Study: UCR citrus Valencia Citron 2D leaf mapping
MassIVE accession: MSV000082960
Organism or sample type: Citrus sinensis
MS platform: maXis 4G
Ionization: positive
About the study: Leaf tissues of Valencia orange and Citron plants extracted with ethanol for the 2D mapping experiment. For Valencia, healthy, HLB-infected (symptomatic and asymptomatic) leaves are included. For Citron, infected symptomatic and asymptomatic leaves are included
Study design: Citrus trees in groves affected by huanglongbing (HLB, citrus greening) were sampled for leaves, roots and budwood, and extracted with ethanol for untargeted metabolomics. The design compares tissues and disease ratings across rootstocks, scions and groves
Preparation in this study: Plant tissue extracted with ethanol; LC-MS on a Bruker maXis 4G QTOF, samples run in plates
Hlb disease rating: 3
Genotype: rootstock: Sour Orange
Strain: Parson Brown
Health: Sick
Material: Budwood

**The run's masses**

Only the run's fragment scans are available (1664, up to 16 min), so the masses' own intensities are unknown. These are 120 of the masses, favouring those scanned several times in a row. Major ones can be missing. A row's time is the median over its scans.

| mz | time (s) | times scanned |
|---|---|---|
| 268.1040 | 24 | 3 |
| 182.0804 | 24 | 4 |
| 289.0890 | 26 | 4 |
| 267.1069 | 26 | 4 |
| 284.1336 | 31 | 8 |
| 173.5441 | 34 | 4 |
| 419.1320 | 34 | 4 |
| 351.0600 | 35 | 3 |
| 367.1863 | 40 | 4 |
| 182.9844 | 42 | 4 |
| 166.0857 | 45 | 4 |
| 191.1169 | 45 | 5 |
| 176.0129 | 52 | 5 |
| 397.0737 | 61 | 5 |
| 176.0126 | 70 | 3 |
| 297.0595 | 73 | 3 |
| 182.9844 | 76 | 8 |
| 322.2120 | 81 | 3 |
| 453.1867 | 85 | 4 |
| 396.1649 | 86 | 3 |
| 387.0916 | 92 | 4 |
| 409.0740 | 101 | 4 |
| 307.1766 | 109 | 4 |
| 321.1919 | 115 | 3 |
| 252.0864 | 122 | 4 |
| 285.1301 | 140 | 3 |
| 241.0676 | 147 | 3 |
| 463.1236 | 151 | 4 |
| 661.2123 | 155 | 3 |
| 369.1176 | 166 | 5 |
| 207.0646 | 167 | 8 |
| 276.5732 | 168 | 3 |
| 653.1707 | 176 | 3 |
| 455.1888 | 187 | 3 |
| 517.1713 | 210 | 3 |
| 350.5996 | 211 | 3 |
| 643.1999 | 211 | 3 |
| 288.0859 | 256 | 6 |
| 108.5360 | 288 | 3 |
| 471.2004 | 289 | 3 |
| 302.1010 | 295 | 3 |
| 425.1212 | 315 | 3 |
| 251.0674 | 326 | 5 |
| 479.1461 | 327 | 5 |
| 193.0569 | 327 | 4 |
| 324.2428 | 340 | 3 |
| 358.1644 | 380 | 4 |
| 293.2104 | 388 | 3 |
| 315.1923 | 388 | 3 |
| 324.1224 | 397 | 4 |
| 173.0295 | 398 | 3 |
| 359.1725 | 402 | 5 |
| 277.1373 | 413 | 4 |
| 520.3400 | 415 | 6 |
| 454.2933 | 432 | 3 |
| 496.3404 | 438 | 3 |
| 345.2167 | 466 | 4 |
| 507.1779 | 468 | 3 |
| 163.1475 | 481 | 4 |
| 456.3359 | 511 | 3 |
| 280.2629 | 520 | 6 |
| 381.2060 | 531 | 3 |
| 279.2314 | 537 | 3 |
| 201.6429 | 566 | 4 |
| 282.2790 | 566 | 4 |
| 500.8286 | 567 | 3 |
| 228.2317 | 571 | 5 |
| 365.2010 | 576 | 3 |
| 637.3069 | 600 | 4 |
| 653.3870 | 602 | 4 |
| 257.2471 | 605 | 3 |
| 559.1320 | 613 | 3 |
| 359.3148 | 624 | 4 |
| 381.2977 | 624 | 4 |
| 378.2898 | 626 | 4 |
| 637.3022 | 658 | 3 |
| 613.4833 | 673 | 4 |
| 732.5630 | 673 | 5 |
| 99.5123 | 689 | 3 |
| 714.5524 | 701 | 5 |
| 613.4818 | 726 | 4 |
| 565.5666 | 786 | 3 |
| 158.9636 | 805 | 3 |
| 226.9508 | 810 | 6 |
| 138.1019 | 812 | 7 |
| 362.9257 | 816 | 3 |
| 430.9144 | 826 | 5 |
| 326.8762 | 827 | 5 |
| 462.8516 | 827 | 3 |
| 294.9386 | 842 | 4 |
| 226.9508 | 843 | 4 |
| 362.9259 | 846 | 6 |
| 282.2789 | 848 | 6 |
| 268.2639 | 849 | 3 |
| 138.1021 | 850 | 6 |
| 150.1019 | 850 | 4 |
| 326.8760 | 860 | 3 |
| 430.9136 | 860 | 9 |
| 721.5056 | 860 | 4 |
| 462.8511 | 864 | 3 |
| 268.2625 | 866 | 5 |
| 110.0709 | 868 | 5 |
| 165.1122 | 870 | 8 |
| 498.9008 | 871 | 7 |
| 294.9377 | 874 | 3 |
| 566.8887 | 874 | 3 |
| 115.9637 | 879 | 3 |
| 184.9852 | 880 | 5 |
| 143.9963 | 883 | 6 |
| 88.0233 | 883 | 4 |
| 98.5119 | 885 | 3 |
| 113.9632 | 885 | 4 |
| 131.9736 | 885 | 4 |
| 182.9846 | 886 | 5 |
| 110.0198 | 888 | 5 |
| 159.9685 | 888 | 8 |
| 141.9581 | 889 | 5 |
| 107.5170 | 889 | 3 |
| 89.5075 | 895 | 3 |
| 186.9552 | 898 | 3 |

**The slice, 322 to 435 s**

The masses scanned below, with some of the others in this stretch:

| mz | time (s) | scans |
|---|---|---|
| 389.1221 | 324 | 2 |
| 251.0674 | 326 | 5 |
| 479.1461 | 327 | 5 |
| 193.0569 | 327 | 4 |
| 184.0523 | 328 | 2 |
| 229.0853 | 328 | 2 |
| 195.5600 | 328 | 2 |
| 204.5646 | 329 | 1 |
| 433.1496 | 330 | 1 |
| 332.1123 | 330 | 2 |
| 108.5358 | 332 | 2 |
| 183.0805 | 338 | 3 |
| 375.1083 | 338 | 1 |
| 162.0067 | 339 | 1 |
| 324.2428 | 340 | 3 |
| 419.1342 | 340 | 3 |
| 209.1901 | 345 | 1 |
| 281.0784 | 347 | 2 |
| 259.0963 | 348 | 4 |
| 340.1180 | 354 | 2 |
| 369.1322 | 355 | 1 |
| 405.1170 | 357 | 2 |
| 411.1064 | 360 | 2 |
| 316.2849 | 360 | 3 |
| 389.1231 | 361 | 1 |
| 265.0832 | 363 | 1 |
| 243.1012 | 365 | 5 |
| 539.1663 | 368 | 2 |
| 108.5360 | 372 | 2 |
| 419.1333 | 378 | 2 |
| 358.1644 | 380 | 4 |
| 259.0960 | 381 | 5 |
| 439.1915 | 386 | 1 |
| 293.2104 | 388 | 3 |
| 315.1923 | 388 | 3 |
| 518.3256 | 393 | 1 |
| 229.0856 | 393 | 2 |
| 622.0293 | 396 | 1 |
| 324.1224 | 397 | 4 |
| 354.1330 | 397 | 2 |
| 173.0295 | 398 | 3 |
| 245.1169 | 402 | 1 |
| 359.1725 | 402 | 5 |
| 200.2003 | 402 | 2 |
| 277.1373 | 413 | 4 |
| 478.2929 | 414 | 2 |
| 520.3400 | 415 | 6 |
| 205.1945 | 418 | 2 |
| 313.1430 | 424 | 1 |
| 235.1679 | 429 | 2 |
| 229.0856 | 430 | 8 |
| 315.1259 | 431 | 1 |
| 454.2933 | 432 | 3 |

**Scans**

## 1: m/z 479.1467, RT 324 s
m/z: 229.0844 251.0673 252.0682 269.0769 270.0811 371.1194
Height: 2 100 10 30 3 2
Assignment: Ion formula C28H24NaO6+; adduct and structure open.
Fragment ions:
  251.0673: C14H12NaO3+
  269.0769: C14H14NaO4+

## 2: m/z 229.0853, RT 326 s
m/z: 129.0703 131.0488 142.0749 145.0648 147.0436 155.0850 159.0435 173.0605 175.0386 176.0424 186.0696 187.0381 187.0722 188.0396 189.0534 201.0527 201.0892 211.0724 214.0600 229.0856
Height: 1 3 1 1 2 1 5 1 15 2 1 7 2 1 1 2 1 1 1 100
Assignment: Ion formula C14H13O3+; adduct and structure open.
Fragment ions:
  131.0488: C9H7O+ (C5H6O2 lost)
  145.0648: C10H9O+ (C4H4O2 lost)
  147.0436: C9H7O2+ (C5H6O lost)
  155.0850: C12H11+ (C2H2O3 lost)
  159.0435: C10H7O2+ (C4H6O lost)
  173.0605: C11H9O2+ (C3H4O lost)
  175.0386: C10H7O3+ (C4H6 lost)
  187.0381: C11H7O3+ (C3H6 lost)
  189.0534: C11H9O3+ (C3H4 lost)
  201.0527: C12H9O3+ (C2H4 lost)
  201.0892: C13H13O2+ (CO lost)
  229.0856: precursor

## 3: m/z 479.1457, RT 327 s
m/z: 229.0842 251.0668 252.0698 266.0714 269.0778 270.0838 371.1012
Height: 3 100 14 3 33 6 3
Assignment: Ion formula C28H24NaO6+; adduct and structure open.
Fragment ions:
  251.0668: C14H12NaO3+
  269.0778: C14H14NaO4+

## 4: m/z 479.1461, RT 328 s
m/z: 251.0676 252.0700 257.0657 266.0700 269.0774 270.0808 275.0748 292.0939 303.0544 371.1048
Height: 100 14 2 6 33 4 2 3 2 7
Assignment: Ion formula C28H24NaO6+; adduct and structure open.
Fragment ions:
  251.0676: C14H12NaO3+
  269.0774: C14H14NaO4+

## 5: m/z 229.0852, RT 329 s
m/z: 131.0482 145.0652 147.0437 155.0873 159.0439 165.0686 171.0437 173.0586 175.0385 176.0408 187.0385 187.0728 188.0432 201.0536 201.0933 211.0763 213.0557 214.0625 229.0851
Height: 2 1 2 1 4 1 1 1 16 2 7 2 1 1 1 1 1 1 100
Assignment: Ion formula C14H13O3+; adduct and structure open.
Fragment ions:
  131.0482: C9H7O+ (C5H6O2 lost)
  145.0652: C10H9O+ (C4H4O2 lost)
  147.0437: C9H7O2+ (C5H6O lost)
  159.0439: C10H7O2+ (C4H6O lost)
  173.0586: C11H9O2+ (C3H4O lost)
  175.0385: C10H7O3+ (C4H6 lost)
  187.0385: C11H7O3+ (C3H6 lost)
  201.0536: C12H9O3+ (C2H4 lost)
  213.0557: C13H9O3+ (CH4 lost)
  229.0851: precursor

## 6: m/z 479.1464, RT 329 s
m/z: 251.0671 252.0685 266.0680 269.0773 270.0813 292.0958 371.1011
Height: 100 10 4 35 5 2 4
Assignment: Ion formula C28H24NaO6+; adduct and structure open.
Fragment ions:
  251.0671: C14H12NaO3+
  269.0773: C14H14NaO4+
  371.1011: C25H16NaO2+ (C3H8O4 lost)

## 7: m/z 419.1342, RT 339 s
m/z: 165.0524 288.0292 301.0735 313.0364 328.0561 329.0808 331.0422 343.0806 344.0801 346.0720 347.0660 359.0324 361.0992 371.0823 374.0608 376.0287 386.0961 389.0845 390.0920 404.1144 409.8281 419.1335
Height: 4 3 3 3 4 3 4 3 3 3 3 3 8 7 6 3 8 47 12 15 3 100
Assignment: C21H23O9+; most likely C21H22O9 as [M+H]+. No structure assigned. Class: Flavonoids.
Structure candidates for C21H22O9 [M+H]+, most likely first:
  Natsudaidain, COc1ccc(-c2oc3c(OC)c(OC)c(OC)c(OC)c3c(=O)c2O)cc1OC, p=0.06
  8-Hydroxy-3,5,7,3',4',5'-hexamethoxyflavone, COc1cc(-c2oc3c(O)c(OC)cc(OC)c3c(=O)c2OC)cc(OC)c1OC, p=0.04
  6-Hydroxy-3,3',4',5,7,8-hexamethoxyflavone, COc1ccc(-c2oc3c(OC)c(OC)c(O)c(OC)c3c(=O)c2OC)cc1OC, p=0.03
  something else, p=0.87
Fragment ions:
  329.0808: C21H13O4+
  331.0422: C16H11O8+ (C5H12O lost)
  343.0806: C18H15O7+ (C3H8O2 lost)
  389.0845: C19H17O9+ (C2H6 lost)
  419.1335: precursor

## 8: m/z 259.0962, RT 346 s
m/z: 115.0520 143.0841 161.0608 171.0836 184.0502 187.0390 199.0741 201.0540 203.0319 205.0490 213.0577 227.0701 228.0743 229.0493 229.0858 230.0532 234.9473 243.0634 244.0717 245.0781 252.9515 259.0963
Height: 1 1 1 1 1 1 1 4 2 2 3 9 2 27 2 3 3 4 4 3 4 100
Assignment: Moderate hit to Xanthoxyletin, COc1c2c(cc3oc(=O)ccc13)OC(C)(C)C=C2; C15H14O4 as [M+H]+. The formula is firmer than the structure.
Fragment ions:
  143.0841: C11H11+ (C4H4O4 lost)
  161.0608: C10H9O2+ (C5H6O2 lost)
  187.0390: C11H7O3+ (C4H8O lost)
  199.0741: C13H11O2+ (C2H4O2 lost)
  201.0540: C12H9O3+ (C3H6O lost)
  203.0319: C11H7O4+ (C4H8 lost)
  227.0701: C14H11O3+ (CH4O lost)
  229.0493: C13H9O4+ (C2H6 lost)
  229.0858: C14H13O3+ (CH2O lost)
  243.0634: C14H11O4+ (CH4 lost)
  259.0963: precursor

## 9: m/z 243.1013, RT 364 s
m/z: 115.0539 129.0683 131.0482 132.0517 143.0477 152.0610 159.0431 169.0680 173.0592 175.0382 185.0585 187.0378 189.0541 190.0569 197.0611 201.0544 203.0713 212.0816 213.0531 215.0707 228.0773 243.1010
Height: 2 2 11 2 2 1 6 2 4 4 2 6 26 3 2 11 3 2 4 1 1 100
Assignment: Ion formula C15H15O3+; adduct and structure open.
Fragment ions:
  115.0539: C9H7+ (C6H8O3 lost)
  129.0683: C10H9+ (C5H6O3 lost)
  131.0482: C9H7O+ (C6H8O2 lost)
  143.0477: C10H7O+ (C5H8O2 lost)
  159.0431: C10H7O2+ (C5H8O lost)
  173.0592: C11H9O2+ (C4H6O lost)
  175.0382: C10H7O3+ (C5H8 lost)
  185.0585: C12H9O2+ (C3H6O lost)
  187.0378: C11H7O3+ (C4H8 lost)
  189.0541: C11H9O3+ (C4H6 lost)
  197.0611: C13H9O2+ (C2H6O lost)
  201.0544: C12H9O3+ (C3H6 lost)
  203.0713: C12H11O3+ (C3H4 lost)
  213.0531: C13H9O3+ (C2H6 lost)
  215.0707: C13H11O3+ (C2H4 lost)
  243.1010: precursor

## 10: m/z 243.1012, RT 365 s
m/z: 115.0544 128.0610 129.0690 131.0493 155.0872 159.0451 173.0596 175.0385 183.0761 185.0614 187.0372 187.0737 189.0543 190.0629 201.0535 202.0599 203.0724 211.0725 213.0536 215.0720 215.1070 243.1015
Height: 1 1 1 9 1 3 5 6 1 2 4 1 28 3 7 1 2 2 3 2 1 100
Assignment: Ion formula C15H15O3+; adduct and structure open.
Fragment ions:
  115.0544: C9H7+ (C6H8O3 lost)
  129.0690: C10H9+ (C5H6O3 lost)
  131.0493: C9H7O+ (C6H8O2 lost)
  159.0451: C10H7O2+ (C5H8O lost)
  173.0596: C11H9O2+ (C4H6O lost)
  175.0385: C10H7O3+ (C5H8 lost)
  187.0372: C11H7O3+ (C4H8 lost)
  187.0737: C12H11O2+ (C3H4O lost)
  189.0543: C11H9O3+ (C4H6 lost)
  201.0535: C12H9O3+ (C3H6 lost)
  213.0536: C13H9O3+ (C2H6 lost)
  215.0720: C13H11O3+ (C2H4 lost)
  243.1015: precursor

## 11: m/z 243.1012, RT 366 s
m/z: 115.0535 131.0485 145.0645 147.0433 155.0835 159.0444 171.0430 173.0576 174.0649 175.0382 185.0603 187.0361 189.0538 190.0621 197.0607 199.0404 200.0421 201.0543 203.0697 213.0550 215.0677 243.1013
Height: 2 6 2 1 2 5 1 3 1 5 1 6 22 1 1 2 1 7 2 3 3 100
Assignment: Ion formula C15H15O3+; adduct and structure open.
Fragment ions:
  115.0535: C9H7+ (C6H8O3 lost)
  131.0485: C9H7O+ (C6H8O2 lost)
  145.0645: C10H9O+ (C5H6O2 lost)
  147.0433: C9H7O2+ (C6H8O lost)
  159.0444: C10H7O2+ (C5H8O lost)
  171.0430: C11H7O2+ (C4H8O lost)
  175.0382: C10H7O3+ (C5H8 lost)
  185.0603: C12H9O2+ (C3H6O lost)
  189.0538: C11H9O3+ (C4H6 lost)
  197.0607: C13H9O2+ (C2H6O lost)
  199.0404: C12H7O3+ (C3H8 lost)
  201.0543: C12H9O3+ (C3H6 lost)
  203.0697: C12H11O3+ (C3H4 lost)
  213.0550: C13H9O3+ (C2H6 lost)
  243.1013: precursor

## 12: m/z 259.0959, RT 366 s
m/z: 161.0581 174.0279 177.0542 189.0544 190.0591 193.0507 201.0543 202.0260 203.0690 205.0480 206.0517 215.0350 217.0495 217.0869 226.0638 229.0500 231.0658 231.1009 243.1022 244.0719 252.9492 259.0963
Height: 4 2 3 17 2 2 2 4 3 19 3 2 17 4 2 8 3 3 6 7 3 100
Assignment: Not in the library, but it fragments like Haplamine (COc1ccc2nc(O)c3c(c2c1)OC(C)(C)C=C3) offset by +0.9840 = +O -HN. (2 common, 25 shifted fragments) Formula C15H14O4, [M+H]+. The formula is firmer than the structure.
Fragment ions:
  161.0581: C10H9O2+ (C5H6O2 lost)
  177.0542: C10H9O3+ (C5H6O lost)
  189.0544: C11H9O3+ (C4H6O lost)
  193.0507: C10H9O4+ (C5H6 lost)
  201.0543: C12H9O3+ (C3H6O lost)
  203.0690: C12H11O3+ (C3H4O lost)
  205.0480: C11H9O4+ (C4H6 lost)
  215.0350: C12H7O4+ (C3H8 lost)
  217.0495: C12H9O4+ (C3H6 lost)
  217.0869: C13H13O3+ (C2H2O lost)
  229.0500: C13H9O4+ (C2H6 lost)
  231.0658: C13H11O4+ (C2H4 lost)
  231.1009: C14H15O3+ (CO lost)
  259.0963: precursor

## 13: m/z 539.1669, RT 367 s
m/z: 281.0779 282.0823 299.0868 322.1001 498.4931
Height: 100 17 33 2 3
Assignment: Ion formula C30H28NaO8+; adduct and structure open.
Fragment ions:
  299.0868: C15H16NaO5+

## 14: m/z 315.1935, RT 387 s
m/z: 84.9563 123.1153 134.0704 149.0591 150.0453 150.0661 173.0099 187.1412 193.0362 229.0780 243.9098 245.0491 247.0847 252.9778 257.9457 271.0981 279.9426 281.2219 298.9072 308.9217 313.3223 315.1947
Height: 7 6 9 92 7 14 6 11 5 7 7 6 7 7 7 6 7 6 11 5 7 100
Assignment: Ion formula C18H28NaO3+; adduct and structure open. Another ion of the same compound would help confirm this.
Fragment ions:
  149.0591: C9H9O2+ (C9H19NaO lost)
  315.1947: precursor

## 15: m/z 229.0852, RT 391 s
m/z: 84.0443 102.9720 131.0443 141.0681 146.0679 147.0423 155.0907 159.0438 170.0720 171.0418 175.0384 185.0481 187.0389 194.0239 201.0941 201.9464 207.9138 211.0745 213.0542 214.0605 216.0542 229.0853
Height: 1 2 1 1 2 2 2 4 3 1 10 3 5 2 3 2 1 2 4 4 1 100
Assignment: Ion formula C14H13O3+; adduct and structure open.
Fragment ions:
  159.0438: C10H7O2+ (C4H6O lost)
  175.0384: C10H7O3+ (C4H6 lost)
  187.0389: C11H7O3+ (C3H6 lost)
  211.0745: C14H11O2+ (H2O lost)
  213.0542: C13H9O3+ (CH4 lost)
  229.0853: precursor

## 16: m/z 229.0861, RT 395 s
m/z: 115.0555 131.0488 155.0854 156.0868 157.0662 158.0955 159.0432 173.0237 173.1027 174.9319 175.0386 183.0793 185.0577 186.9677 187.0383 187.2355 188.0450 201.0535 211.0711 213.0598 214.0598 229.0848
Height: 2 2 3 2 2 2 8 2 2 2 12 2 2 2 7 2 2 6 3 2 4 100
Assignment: Ion formula C14H13O3+; adduct and structure open.
Fragment ions:
  115.0555: C9H7+ (C5H6O3 lost)
  131.0488: C9H7O+ (C5H6O2 lost)
  155.0854: C12H11+ (C2H2O3 lost)
  159.0432: C10H7O2+ (C4H6O lost)
  175.0386: C10H7O3+ (C4H6 lost)
  183.0793: C13H11O+ (CH2O2 lost)
  187.0383: C11H7O3+ (C3H6 lost)
  201.0535: C12H9O3+ (C2H4 lost)
  229.0848: precursor

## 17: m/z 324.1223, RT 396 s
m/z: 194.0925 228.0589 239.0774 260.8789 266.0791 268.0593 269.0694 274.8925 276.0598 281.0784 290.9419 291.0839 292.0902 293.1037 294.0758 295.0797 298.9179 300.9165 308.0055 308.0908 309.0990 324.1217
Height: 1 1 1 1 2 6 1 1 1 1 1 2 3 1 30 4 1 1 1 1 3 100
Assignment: Ion formula C19H18NO4+; adduct and structure open.
Fragment ions:
  266.0791: C16H12NO3+ (C3H6O lost)
  268.0593: C15H10NO4+ (C4H8 lost)
  281.0784: C17H13O4+ (C2H5N lost)
  294.0758: C17H12NO4+ (C2H6 lost)
  324.1217: precursor

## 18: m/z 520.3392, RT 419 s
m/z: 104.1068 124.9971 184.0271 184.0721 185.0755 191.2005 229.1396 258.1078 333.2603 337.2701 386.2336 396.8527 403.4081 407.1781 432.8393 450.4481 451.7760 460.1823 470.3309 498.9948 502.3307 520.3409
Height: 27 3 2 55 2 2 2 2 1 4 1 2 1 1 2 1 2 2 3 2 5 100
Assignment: Fragments are those of a lysophosphatidylcholine. Mass fits LPC 18:2, C26H50NO7P, as [M+H]+.
Fragment ions:
  104.1068: C5H14NO+
  184.0721: C5H15NO4P+
  502.3307: C26H49NO6P+ (H2O lost)
  520.3409: precursor

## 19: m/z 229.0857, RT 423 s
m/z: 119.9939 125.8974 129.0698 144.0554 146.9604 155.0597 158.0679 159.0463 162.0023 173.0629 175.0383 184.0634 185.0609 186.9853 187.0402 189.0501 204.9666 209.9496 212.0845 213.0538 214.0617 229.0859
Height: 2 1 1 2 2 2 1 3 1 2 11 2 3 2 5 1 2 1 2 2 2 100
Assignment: Ion formula C14H13O3+; adduct and structure open.
Structure candidates, most likely first:
  angenomalin, C=C(C)C1Cc2c(ccc3ccc(=O)oc23)O1 as [M+H]+, p=0.14
  2-prop-1-en-2-yl-2,3-dihydrofuro[2,3-g]chromen-6-one, C=C(C)C1Cc2cc3oc(=O)ccc3cc2O1 as [M+H]+, p=0.06
  Marmesin, CC(C)(O)C1Cc2cc3ccc(=O)oc3cc2O1 as [M+H-H2O]+, p=0.04
  something else, p=0.76
Fragment ions:
  129.0698: C10H9+ (C4H4O3 lost)
  175.0383: C10H7O3+ (C4H6 lost)
  185.0609: C12H9O2+ (C2H4O lost)
  187.0402: C11H7O3+ (C3H6 lost)
  213.0538: C13H9O3+ (CH4 lost)
  229.0859: precursor

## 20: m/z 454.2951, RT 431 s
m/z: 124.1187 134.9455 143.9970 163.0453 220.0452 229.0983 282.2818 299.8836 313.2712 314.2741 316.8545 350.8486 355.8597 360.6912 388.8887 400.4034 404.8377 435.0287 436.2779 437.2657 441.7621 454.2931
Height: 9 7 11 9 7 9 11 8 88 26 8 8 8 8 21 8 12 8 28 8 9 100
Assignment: Fragments are those of a lysophosphatidylethanolamine. Mass fits LPE 16:0, C21H44NO7P, as [M+H]+. The spectrum gives chain length, not branching or attachment site.
Fragment ions:
  229.0983: C11H18O3P+
  313.2712: C19H37O3+ (C2H8NO4P lost)
  436.2779: C21H43NO6P+ (H2O lost)
  437.2657: C21H42O7P+ (NH3 lost)
  454.2931: precursor

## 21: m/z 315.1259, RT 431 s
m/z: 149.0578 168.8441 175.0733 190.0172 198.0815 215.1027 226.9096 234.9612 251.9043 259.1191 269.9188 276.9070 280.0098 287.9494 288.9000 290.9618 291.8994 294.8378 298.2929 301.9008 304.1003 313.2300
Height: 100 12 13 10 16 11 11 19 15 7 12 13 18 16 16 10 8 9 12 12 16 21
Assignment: Tentative composition C18H19O5+. A better scan would help confirm this. Much of the strong signal is not assigned to this ion.

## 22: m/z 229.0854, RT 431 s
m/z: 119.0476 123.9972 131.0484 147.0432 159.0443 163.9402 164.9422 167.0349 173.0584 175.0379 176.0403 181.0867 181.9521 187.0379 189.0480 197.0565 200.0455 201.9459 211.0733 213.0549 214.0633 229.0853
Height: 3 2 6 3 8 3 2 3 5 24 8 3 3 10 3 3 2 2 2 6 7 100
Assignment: Ion formula C14H13O3+; adduct and structure open.
Fragment ions:
  119.0476: C8H7O+ (C6H6O2 lost)
  131.0484: C9H7O+ (C5H6O2 lost)
  147.0432: C9H7O2+ (C5H6O lost)
  159.0443: C10H7O2+ (C4H6O lost)
  173.0584: C11H9O2+ (C3H4O lost)
  175.0379: C10H7O3+ (C4H6 lost)
  187.0379: C11H7O3+ (C3H6 lost)
  211.0733: C14H11O2+ (H2O lost)
  213.0549: C13H9O3+ (CH4 lost)
  229.0853: precursor

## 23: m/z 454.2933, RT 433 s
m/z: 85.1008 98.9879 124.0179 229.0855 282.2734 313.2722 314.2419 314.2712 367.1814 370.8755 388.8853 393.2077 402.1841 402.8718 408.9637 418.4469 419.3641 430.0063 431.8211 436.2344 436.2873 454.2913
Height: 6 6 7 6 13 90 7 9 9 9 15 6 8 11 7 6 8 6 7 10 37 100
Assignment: Fragments are those of a lysophosphatidylethanolamine. Mass fits LPE 16:0, C21H44NO7P, as [M+H]+.
Fragment ions:
  85.1008: C6H13+
  313.2722: C19H37O3+ (C2H8NO4P lost)
  314.2712: C18H36NO3+ (C3H9O4P lost)
  454.2913: precursor

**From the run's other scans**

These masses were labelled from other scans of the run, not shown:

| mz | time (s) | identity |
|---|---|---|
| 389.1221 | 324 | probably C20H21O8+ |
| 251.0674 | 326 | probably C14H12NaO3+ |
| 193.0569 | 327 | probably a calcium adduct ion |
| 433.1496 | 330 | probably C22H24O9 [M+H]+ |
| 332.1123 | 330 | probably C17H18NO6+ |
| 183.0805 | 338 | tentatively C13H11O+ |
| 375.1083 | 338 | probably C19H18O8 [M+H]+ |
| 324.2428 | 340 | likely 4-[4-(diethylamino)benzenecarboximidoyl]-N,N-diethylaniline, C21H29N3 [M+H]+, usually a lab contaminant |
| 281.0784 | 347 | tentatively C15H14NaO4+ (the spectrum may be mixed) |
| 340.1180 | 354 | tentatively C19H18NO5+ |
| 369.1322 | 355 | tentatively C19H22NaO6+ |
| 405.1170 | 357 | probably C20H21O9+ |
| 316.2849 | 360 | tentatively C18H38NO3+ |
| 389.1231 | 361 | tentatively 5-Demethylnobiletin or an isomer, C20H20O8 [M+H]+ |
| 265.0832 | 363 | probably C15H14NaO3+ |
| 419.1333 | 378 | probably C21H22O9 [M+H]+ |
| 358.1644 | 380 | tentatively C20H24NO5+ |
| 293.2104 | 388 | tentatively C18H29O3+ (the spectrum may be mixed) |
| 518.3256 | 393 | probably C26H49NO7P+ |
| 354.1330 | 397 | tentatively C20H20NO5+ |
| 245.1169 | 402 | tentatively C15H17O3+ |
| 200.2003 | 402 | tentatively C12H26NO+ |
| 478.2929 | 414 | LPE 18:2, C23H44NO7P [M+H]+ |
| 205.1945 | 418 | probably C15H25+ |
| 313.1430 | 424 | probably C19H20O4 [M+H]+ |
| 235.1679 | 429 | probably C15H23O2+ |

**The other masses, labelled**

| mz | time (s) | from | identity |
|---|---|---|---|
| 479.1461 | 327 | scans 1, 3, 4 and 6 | C28H24NaO6+ |
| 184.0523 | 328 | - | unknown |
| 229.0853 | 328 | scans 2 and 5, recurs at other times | C14H13O3+ (perhaps background, or a peak's tail) |
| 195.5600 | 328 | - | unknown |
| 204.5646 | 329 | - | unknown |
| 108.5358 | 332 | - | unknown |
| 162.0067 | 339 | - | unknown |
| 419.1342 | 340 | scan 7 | probably C21H22O9 [M+H]+ |
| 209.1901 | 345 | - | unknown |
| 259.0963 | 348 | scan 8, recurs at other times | tentatively Xanthoxyletin or an isomer, C15H14O4 [M+H]+ (perhaps background, or a peak's tail) |
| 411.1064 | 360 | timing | probably [M+Na]+ of the molecule that gives 389.1231 (tentatively 5-Demethylnobiletin or an isomer) |
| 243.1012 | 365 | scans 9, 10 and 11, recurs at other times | C15H15O3+ (perhaps background, or a peak's tail) |
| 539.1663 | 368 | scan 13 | C30H28NaO8+ |
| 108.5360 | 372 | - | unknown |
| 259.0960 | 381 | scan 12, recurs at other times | probably C15H14O4 [M+H]+ (perhaps background, or a peak's tail) |
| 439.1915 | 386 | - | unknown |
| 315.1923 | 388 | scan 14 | probably C18H28NaO3+ |
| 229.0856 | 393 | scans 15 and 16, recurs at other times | C14H13O3+ (perhaps background, or a peak's tail) |
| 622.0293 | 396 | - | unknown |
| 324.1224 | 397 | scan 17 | C19H18NO4+ |
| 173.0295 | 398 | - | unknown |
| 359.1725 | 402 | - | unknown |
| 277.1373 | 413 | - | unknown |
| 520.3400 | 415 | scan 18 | LPC 18:2, C26H50NO7P [M+H]+ |
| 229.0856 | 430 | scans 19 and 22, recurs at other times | C14H13O3+ (perhaps background, or a peak's tail) |
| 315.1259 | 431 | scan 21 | tentatively C18H19O5+ (the spectrum may be mixed) |
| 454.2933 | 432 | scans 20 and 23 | LPE 16:0, C21H44NO7P [M+H]+ |

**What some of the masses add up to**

- At 361 s, 2 masses probably come from one molecule, tentatively 5-Demethylnobiletin or an isomer (C20H20O8): 389.1231 [M+H]+ and 411.1064 [M+Na]+.